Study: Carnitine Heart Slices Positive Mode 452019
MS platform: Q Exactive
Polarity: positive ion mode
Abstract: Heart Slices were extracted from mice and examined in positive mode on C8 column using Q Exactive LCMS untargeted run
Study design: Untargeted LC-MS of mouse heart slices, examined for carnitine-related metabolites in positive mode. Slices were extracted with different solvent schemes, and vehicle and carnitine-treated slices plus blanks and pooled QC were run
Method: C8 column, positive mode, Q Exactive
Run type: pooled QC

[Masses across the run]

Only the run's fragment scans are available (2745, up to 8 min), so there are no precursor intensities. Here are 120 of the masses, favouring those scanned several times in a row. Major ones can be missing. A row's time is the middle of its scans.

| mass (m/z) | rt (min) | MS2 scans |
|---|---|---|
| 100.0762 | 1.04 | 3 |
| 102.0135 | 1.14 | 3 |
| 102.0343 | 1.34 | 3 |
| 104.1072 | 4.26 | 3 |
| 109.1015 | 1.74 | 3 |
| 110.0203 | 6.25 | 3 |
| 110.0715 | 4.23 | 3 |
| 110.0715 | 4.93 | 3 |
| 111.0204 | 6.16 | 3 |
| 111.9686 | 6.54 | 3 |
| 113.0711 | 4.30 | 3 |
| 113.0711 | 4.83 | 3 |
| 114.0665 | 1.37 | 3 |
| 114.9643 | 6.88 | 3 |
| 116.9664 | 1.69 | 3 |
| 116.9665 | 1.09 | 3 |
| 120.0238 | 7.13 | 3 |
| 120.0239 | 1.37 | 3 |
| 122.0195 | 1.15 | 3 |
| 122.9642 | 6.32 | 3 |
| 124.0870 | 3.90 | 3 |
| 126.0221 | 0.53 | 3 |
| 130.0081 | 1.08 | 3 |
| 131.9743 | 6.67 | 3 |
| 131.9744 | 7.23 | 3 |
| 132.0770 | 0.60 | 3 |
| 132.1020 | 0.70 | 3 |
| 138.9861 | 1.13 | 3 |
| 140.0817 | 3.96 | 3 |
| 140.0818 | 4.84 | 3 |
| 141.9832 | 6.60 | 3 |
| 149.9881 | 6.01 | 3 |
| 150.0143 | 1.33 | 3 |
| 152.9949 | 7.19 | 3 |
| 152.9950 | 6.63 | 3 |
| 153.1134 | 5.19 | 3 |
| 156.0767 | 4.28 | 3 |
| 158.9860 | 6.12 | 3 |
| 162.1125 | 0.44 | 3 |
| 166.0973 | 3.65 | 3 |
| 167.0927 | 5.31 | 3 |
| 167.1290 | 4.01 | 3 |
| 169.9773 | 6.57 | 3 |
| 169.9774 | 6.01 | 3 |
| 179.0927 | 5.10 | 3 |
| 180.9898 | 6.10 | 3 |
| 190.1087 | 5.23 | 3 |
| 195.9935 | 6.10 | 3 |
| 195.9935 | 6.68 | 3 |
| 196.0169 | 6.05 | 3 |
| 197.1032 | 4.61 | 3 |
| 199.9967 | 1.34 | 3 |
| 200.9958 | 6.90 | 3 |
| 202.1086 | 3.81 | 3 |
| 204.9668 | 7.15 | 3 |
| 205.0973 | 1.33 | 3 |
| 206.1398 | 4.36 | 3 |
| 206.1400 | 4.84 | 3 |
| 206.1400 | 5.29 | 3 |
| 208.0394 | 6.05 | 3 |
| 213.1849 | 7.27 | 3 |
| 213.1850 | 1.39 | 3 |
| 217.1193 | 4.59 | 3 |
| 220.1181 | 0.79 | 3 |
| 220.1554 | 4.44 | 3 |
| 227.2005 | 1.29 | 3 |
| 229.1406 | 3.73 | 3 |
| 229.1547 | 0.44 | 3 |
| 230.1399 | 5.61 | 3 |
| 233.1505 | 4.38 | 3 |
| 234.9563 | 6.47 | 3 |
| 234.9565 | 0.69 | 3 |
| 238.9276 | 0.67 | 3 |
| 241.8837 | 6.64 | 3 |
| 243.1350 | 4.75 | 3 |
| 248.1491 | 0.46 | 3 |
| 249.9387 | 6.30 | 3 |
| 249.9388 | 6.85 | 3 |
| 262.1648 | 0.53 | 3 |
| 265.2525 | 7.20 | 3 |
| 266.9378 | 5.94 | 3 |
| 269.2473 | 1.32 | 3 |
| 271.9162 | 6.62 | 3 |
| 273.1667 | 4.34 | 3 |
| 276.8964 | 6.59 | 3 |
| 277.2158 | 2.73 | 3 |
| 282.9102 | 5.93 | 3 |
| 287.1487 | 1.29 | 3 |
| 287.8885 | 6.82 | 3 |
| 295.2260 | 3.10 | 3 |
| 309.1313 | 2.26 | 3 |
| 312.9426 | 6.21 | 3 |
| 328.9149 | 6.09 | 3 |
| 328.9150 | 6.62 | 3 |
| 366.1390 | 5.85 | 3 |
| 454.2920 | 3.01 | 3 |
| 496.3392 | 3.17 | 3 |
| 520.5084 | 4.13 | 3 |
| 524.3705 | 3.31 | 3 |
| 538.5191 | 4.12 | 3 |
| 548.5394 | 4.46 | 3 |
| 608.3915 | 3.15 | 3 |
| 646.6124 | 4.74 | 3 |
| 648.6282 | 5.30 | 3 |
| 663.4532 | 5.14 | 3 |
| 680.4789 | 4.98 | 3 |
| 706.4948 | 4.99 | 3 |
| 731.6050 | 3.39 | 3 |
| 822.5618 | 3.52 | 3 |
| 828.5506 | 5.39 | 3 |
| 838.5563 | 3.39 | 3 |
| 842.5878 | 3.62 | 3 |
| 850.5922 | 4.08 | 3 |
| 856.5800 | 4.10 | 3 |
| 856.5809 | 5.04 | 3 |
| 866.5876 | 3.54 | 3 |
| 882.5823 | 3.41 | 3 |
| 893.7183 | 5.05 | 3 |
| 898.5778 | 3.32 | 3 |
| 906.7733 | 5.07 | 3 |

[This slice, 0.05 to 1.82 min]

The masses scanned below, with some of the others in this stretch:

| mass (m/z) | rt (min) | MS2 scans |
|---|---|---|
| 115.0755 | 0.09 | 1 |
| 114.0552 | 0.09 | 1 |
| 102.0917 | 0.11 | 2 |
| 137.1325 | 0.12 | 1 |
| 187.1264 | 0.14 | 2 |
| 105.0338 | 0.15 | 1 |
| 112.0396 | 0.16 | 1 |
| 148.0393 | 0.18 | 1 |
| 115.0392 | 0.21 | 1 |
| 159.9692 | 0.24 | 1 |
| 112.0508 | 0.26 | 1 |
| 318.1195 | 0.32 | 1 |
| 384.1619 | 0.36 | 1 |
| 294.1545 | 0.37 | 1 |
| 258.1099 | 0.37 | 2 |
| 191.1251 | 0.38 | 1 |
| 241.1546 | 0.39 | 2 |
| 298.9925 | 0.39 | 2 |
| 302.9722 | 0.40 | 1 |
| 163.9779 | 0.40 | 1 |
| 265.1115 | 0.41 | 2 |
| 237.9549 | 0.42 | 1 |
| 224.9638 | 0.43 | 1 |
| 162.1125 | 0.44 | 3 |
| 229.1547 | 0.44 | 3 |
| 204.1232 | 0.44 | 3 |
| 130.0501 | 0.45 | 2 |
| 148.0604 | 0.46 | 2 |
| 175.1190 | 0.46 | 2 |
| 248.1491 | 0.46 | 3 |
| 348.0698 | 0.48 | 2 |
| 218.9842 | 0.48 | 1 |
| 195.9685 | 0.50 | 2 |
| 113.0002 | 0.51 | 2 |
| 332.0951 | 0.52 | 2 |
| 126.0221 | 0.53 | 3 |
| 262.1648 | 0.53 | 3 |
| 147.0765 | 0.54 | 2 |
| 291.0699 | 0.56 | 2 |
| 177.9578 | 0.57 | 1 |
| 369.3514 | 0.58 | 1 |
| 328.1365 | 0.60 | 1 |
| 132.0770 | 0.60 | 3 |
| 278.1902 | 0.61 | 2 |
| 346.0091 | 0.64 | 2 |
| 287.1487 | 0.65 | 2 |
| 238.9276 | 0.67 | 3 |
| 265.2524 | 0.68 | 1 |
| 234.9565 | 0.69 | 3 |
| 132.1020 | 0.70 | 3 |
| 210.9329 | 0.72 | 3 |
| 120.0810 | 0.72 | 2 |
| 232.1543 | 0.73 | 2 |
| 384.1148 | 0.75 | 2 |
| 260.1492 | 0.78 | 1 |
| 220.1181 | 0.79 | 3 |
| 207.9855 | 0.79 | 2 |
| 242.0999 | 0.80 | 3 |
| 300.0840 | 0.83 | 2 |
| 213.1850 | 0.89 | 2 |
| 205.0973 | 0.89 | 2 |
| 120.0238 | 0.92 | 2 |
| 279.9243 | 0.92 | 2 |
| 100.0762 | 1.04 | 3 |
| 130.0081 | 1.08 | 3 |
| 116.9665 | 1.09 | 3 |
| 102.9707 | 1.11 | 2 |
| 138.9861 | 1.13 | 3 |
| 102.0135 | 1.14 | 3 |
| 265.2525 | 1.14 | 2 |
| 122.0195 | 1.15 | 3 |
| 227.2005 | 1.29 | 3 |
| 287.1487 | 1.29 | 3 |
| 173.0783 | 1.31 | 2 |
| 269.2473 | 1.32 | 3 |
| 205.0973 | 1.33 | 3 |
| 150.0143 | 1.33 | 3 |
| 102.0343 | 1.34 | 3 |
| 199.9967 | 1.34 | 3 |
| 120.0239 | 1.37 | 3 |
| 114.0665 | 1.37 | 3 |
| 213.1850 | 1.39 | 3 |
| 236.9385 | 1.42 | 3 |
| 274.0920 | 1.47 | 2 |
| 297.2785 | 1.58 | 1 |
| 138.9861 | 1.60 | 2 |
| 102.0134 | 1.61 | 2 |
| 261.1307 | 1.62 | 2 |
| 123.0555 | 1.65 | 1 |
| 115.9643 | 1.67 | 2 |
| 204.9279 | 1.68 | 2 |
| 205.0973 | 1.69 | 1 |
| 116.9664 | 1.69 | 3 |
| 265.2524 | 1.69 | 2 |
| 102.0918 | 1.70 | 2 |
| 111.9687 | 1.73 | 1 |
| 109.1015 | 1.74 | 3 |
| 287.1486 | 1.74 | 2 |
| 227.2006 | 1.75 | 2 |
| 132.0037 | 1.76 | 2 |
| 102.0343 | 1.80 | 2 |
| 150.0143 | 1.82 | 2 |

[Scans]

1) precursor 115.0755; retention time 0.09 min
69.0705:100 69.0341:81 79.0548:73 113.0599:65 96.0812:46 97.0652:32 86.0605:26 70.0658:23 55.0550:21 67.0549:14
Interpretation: Precursor loses H2O to 97.0652, 2 H2O to 79.0548, CH2O2 to 69.0705, C2H6O to 69.0341. Fragments with one fitting formula: 113.0599 C6H9O2+, 97.0652 C6H9O+, 86.0605 C4H8NO+, 70.0658 C4H8N+, 69.0705 C5H9+, 69.0341 C4H5O+, 67.0549 C5H7+, 55.0550 C4H7+. Commonly read as 70.0658 (proline immonium), though other structures fit.

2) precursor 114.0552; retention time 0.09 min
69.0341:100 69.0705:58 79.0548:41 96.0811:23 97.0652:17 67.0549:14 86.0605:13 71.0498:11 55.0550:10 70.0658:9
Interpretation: C5H8NO2+; most likely C5H7NO2 as [M+H]+. No structure assigned.

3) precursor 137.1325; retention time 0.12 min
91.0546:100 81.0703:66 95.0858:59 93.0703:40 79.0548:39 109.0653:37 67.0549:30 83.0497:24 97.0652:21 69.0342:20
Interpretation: Composition C10H17+; not identified further. Estimated probability 0.93.
Fragment ions:
- 95.0858 C7H11+ (loss of C3H6)
- 93.0703 C7H9+ (loss of C3H8)
- 81.0703 C6H9+ (loss of C4H8)
- 79.0548 C6H7+ (loss of C4H10)
- 67.0549 C5H7+ (loss of C5H10)

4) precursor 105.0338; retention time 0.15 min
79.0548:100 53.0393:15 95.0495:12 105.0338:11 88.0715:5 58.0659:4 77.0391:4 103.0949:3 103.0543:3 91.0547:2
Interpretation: Fragments with one fitting formula: 53.0393 C4H5+.

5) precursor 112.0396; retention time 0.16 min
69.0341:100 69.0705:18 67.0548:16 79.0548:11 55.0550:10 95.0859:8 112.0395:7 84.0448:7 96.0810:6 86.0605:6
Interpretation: Tentative composition C5H6NO2+. Estimated probability 0.77.
Fragment ions:
- 112.0395 precursor
- 84.0448 C4H6NO+ (loss of CO)
- 69.0341 C4H5O+ (loss of HNCO)

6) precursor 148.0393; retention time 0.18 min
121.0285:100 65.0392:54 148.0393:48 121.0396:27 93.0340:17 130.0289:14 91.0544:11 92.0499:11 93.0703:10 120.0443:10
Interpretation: C8H6NO2+; most likely C8H5NO2 as [M+H]+. No structure assigned. Estimated probability 0.71.
Fragment ions:
- 148.0393 precursor
- 121.0285 C7H5O2+ (loss of HCN)
- 120.0443 C7H6NO+ (loss of CO)
- 93.0340 C6H5O+ (loss of C2HNO)
- 92.0499 C6H6N+ (loss of C2O2)
- 65.0392 C5H5+ (loss of C3HNO2)
Structure candidates for C8H5NO2 [M+H]+, most likely first:
- 2-hydroxybenzoyl cyanide, N#CC(=O)c1ccccc1O 0.07
- Phthalimide, O=C1N=C(O)c2ccccc21 0.06
- none of these 0.87

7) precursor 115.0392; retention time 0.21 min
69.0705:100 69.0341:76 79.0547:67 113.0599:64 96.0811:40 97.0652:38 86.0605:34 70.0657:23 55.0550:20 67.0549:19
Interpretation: Precursor loses CH2O2 to 69.0341. Fragments with one fitting formula: 69.0341 C4H5O+, 67.0549 C5H7+, 55.0550 C4H7+.

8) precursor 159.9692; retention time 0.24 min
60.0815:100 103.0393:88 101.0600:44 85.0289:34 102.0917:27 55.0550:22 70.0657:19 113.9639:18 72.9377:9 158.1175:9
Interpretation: Precursor loses CH2O2 to 113.9639.

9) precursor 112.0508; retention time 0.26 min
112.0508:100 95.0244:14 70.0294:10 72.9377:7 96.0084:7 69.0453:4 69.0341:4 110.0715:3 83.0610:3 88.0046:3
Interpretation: Tentative composition C4H6N3O+.

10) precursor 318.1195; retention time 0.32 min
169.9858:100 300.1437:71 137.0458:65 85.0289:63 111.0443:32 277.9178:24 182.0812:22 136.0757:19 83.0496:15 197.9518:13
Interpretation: Fragments with one fitting formula: 111.0443 C6H7O2+, 85.0289 C4H5O2+, 83.0496 C5H7O+.

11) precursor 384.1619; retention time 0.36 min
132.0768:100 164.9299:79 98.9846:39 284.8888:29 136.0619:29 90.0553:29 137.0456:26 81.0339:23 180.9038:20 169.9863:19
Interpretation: Fragments with one fitting formula: 90.0553 C3H8NO2+, 81.0339 C5H5O+.

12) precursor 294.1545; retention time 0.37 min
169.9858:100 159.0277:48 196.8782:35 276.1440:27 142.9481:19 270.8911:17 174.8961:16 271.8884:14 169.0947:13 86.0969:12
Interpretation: Tentative composition C12H24NO7+. This scan alone may not settle the call. Some main peaks are unassigned, so the spectrum may be mixed.

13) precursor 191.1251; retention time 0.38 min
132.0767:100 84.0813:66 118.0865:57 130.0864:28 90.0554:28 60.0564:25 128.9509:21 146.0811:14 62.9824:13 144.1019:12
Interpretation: Fragments with one fitting formula: 146.0811 C6H12NO3+, 130.0864 C6H12NO2+, 118.0865 C5H12NO2+.

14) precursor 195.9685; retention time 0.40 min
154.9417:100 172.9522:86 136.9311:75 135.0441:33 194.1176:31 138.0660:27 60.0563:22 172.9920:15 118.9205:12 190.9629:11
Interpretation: Reads as metal adduct ion. Estimated probability 0.55.

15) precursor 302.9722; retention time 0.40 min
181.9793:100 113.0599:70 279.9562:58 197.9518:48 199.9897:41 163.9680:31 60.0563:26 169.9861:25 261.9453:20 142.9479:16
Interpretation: Unknown.

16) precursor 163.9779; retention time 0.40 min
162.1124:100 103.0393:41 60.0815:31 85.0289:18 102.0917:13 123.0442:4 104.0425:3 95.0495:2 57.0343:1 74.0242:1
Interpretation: Unassigned.

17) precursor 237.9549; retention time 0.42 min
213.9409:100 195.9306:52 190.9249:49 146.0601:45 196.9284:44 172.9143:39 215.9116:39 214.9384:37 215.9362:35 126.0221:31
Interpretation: Reads as inorganic or metal-containing ion. Estimated probability 0.80.

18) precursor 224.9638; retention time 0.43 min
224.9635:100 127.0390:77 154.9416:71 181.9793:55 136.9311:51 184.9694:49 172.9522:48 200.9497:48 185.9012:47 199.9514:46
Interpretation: Reads as inorganic or metal-containing ion. Estimated probability 0.80.

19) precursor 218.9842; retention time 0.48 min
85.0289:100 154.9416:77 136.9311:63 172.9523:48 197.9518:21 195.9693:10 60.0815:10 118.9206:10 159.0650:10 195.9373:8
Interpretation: Reads as inorganic or metal-containing ion. This scan alone may not settle the call. Estimated probability 0.78.

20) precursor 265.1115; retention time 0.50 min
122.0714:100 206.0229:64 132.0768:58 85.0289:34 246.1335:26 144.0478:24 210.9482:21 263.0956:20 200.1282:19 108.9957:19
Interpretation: Composition C12H17N4OS+; not identified further. Some main peaks are unassigned, so the spectrum may be mixed.

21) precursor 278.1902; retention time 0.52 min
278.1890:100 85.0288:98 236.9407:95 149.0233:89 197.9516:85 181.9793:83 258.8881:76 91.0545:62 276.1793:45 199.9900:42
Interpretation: Fragments with one fitting formula: 91.0545 C7H7+. Commonly read as 91.0545 (benzyl or tropylium), though other structures fit.

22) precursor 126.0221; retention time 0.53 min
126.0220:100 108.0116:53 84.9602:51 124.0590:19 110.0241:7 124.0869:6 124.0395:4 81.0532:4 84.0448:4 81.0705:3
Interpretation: Best structure, with high confidence: Taurine, NCCS(=O)(=O)O (C2H7NO3S, [M+H]+).

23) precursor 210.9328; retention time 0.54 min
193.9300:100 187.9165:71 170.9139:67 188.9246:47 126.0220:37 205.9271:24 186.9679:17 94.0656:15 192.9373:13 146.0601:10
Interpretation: Unknown.

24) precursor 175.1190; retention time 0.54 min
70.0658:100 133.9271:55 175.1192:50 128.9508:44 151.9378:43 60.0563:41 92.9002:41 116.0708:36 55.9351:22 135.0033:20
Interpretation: Tentatively Arginine, NC(N)=NCCCC(N)C(=O)O or a related isomer (C6H14N4O2, [M+H]+). Some main peaks are unassigned, so the spectrum may be mixed.

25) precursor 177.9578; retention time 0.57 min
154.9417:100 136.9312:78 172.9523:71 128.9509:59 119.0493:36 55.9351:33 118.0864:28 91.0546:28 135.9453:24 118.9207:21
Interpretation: No confident match or formula.

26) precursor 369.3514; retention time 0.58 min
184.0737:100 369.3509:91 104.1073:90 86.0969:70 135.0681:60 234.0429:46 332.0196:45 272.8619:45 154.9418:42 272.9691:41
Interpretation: Fragments with one fitting formula: 104.1073 C5H14NO+, 86.0969 C5H12N+. Commonly read as 104.1073 (choline), though other structures fit.

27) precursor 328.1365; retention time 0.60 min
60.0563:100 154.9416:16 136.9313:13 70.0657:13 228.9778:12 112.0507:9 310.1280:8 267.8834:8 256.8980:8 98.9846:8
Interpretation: Fragments with one fitting formula: 112.0507 C4H6N3O+, 70.0657 C4H8N+.

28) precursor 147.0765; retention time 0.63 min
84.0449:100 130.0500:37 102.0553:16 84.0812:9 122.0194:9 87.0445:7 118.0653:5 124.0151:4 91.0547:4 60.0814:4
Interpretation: [M+H]+ of C5H10N2O3, probably Glutamine, NC(=O)CCC(N)C(=O)O. Estimated probability 0.86. Likely class: Carboxylic acids and derivatives.
Fragment ions:
- 130.0500 C5H8NO3+ (loss of NH3)
- 102.0553 C4H8NO2+ (loss of CH3NO)
- 87.0445 C4H7O2+ (loss of CH4N2O)
- 84.0449 C4H6NO+ (loss of CH5NO2)
Structure candidates for C5H10N2O3 [M+H]+, most likely first:
- Glutamine, NC(=O)CCC(N)C(=O)O 0.86
- none of these 0.14

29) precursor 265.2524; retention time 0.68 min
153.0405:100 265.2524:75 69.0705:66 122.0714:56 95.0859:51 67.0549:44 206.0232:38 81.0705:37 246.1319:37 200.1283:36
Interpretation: Fragments with one fitting formula: 95.0859 C7H11+, 81.0705 C6H9+, 69.0705 C5H9+, 67.0549 C5H7+.

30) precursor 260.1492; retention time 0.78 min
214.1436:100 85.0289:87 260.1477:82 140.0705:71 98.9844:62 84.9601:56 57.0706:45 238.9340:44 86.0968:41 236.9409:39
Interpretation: Tentative formulas, best first: C12H22NO5+ 0.84. The first would be C12H21NO5 as [M+H]+. Assuming C12H22NO5+: fragments: 214.1436 C11H20NO3+, 140.0705 C7H10NO2+, 86.0968 C5H12N+, 85.0289 C4H5O2+, 57.0706 C4H9+. Precursor loses CH2O2 to 214.1436, C8H13NO5 to 57.0706.

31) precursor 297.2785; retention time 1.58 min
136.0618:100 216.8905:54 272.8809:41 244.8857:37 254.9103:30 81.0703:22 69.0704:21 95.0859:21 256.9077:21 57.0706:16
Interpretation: Composition C19H37O2+; not identified further. Some main peaks are unassigned, so the spectrum may be mixed.

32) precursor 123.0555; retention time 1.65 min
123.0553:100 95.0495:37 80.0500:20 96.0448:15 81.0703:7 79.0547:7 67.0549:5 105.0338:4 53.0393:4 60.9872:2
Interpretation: Composition C6H7N2O+; not identified further.

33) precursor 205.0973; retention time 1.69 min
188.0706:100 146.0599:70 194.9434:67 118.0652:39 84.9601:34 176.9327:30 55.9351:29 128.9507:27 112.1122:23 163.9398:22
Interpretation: [M+H]+ of C11H12N2O2; best candidate, uncertain: Tryptophan, NC(Cc1c[nH]c2ccccc12)C(=O)O. Estimated probability 0.56.
Fragment ions:
- 188.0706 C11H10NO2+ (loss of NH3)
- 146.0599 C9H8NO+ (loss of C2H5NO)
- 118.0652 C8H8N+ (loss of C3H5NO2)
Structure candidates for C11H12N2O2 [M+H]+, most likely first:
- Tryptophan, NC(Cc1c[nH]c2ccccc12)C(=O)O 0.56
- none of these 0.44

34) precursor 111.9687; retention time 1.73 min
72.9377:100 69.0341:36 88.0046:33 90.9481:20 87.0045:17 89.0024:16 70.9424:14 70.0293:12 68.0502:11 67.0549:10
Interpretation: Not annotated.

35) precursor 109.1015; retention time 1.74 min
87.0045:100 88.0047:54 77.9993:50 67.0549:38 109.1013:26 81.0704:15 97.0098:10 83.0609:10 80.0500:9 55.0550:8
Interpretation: Tentative composition C8H13+. This scan alone may not settle the call. Some main peaks are unassigned, so the spectrum may be mixed.

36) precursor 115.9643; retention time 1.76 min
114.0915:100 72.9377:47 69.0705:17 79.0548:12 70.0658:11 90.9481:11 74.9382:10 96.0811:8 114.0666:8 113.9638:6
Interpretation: Unknown.

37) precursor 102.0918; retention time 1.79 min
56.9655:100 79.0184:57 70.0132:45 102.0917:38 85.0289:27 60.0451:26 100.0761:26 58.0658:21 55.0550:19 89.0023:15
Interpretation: Tentative composition C5H12NO+. Some main peaks are unassigned, so the spectrum may be mixed.

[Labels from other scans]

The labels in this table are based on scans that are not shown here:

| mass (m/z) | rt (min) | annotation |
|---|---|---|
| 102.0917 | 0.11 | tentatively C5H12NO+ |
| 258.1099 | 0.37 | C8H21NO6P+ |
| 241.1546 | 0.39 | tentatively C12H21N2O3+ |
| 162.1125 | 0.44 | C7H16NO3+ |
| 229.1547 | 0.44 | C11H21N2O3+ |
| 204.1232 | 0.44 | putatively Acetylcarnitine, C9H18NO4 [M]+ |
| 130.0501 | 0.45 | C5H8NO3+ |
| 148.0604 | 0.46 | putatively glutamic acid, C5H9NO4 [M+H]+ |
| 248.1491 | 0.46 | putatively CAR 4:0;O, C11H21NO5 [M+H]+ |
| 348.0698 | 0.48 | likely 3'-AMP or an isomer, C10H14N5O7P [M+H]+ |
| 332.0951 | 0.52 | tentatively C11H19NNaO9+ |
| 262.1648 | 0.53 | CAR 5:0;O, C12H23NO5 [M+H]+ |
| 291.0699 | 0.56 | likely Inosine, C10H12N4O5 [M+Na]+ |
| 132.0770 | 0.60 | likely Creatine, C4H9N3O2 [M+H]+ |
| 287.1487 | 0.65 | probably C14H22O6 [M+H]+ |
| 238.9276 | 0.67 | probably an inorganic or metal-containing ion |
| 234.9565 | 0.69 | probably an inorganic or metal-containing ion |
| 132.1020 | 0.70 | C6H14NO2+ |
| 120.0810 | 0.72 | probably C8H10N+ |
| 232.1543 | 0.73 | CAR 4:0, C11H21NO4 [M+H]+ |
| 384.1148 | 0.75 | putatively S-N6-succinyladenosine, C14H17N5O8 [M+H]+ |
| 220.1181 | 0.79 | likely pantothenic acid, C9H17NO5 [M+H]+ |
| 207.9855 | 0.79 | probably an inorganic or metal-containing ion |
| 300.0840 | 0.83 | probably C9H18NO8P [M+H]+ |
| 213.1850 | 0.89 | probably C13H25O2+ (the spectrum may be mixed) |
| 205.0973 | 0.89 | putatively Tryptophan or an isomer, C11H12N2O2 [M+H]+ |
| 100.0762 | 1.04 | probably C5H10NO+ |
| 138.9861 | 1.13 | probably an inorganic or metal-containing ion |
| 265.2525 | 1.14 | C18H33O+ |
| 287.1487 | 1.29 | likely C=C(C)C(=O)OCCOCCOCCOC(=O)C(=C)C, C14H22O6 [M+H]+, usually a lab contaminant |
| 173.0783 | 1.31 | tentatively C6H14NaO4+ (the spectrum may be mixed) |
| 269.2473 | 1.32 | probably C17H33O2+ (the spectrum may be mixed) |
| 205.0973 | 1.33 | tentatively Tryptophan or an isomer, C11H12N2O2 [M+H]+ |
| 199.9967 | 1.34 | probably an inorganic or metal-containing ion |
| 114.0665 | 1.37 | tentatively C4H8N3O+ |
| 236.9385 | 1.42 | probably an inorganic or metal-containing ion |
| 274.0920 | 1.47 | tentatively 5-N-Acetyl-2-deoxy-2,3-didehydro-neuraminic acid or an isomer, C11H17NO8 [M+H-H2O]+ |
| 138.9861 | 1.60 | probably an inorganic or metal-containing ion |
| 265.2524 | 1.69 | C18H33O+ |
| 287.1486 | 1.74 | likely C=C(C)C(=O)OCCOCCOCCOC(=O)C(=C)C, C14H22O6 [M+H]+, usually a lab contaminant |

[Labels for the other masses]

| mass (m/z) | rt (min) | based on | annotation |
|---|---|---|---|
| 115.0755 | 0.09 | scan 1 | unknown |
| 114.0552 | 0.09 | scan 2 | probably C5H7NO2 [M+H]+ |
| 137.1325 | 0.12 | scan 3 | C10H17+ |
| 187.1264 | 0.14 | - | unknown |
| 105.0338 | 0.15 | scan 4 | unknown |
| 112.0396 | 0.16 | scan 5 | tentatively C5H6NO2+ |
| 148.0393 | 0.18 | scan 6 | probably C8H5NO2 [M+H]+ |
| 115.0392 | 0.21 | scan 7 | unknown |
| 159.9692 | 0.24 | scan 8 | unknown |
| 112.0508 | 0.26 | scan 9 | tentatively C4H6N3O+ |
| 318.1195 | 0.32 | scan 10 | unknown |
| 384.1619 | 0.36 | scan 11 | unknown |
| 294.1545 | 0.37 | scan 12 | tentatively C12H24NO7+ (the spectrum may be mixed) |
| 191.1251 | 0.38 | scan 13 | unknown |
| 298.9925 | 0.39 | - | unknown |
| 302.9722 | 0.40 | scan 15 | unknown |
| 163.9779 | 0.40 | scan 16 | unknown |
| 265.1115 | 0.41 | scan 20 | probably C12H17N4OS+ (the spectrum may be mixed) |
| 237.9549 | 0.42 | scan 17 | probably an inorganic or metal-containing ion |
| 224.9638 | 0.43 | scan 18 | probably an inorganic or metal-containing ion |
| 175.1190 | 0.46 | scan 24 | tentatively Arginine or an isomer, C6H14N4O2 [M+H]+ (the spectrum may be mixed) |
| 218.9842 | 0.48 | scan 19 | probably an inorganic or metal-containing ion |
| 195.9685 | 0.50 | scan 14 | probably a metal adduct ion |
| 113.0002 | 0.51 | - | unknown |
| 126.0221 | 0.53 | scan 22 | likely Taurine, C2H7NO3S [M+H]+ |
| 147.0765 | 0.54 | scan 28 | likely Glutamine, C5H10N2O3 [M+H]+ |
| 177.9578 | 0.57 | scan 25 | unknown |
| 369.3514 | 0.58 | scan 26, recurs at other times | unknown (perhaps background, or a peak's tail) |
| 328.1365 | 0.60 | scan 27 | unknown |
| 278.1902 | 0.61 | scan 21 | unknown |
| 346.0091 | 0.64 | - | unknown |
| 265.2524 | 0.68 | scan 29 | unknown |
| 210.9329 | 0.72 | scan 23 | unknown |
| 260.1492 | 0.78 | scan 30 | unknown |
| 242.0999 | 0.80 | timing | probably [M+Na]+ of the molecule that gives 220.1181 (likely pantothenic acid) |
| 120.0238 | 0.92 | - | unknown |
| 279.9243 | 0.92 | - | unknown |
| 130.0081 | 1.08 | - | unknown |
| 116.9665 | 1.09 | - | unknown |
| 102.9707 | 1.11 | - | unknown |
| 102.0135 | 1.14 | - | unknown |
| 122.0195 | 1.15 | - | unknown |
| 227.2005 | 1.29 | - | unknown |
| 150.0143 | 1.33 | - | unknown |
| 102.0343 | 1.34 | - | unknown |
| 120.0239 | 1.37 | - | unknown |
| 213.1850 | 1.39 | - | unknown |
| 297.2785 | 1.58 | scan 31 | probably C19H37O2+ (the spectrum may be mixed) |
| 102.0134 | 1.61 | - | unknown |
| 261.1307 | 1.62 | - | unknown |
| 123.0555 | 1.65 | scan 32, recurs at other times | probably C6H7N2O+ (perhaps background, or a peak's tail) |
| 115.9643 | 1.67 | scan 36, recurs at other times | unknown (perhaps background, or a peak's tail) |
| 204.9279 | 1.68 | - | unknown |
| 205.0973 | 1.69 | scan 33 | tentatively Tryptophan, C11H12N2O2 [M+H]+ |
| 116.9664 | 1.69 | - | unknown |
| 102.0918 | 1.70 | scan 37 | tentatively C5H12NO+ (the spectrum may be mixed) |
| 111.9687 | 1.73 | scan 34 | unknown |
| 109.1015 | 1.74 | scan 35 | tentatively C8H13+ (the spectrum may be mixed) |
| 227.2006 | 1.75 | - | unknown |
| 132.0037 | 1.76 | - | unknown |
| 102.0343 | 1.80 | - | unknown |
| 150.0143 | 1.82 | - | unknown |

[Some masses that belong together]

- At 0.79 min, 2 masses probably come from one molecule, likely pantothenic acid (C9H17NO5): 220.1181 [M+H]+ and 242.0999 [M+Na]+.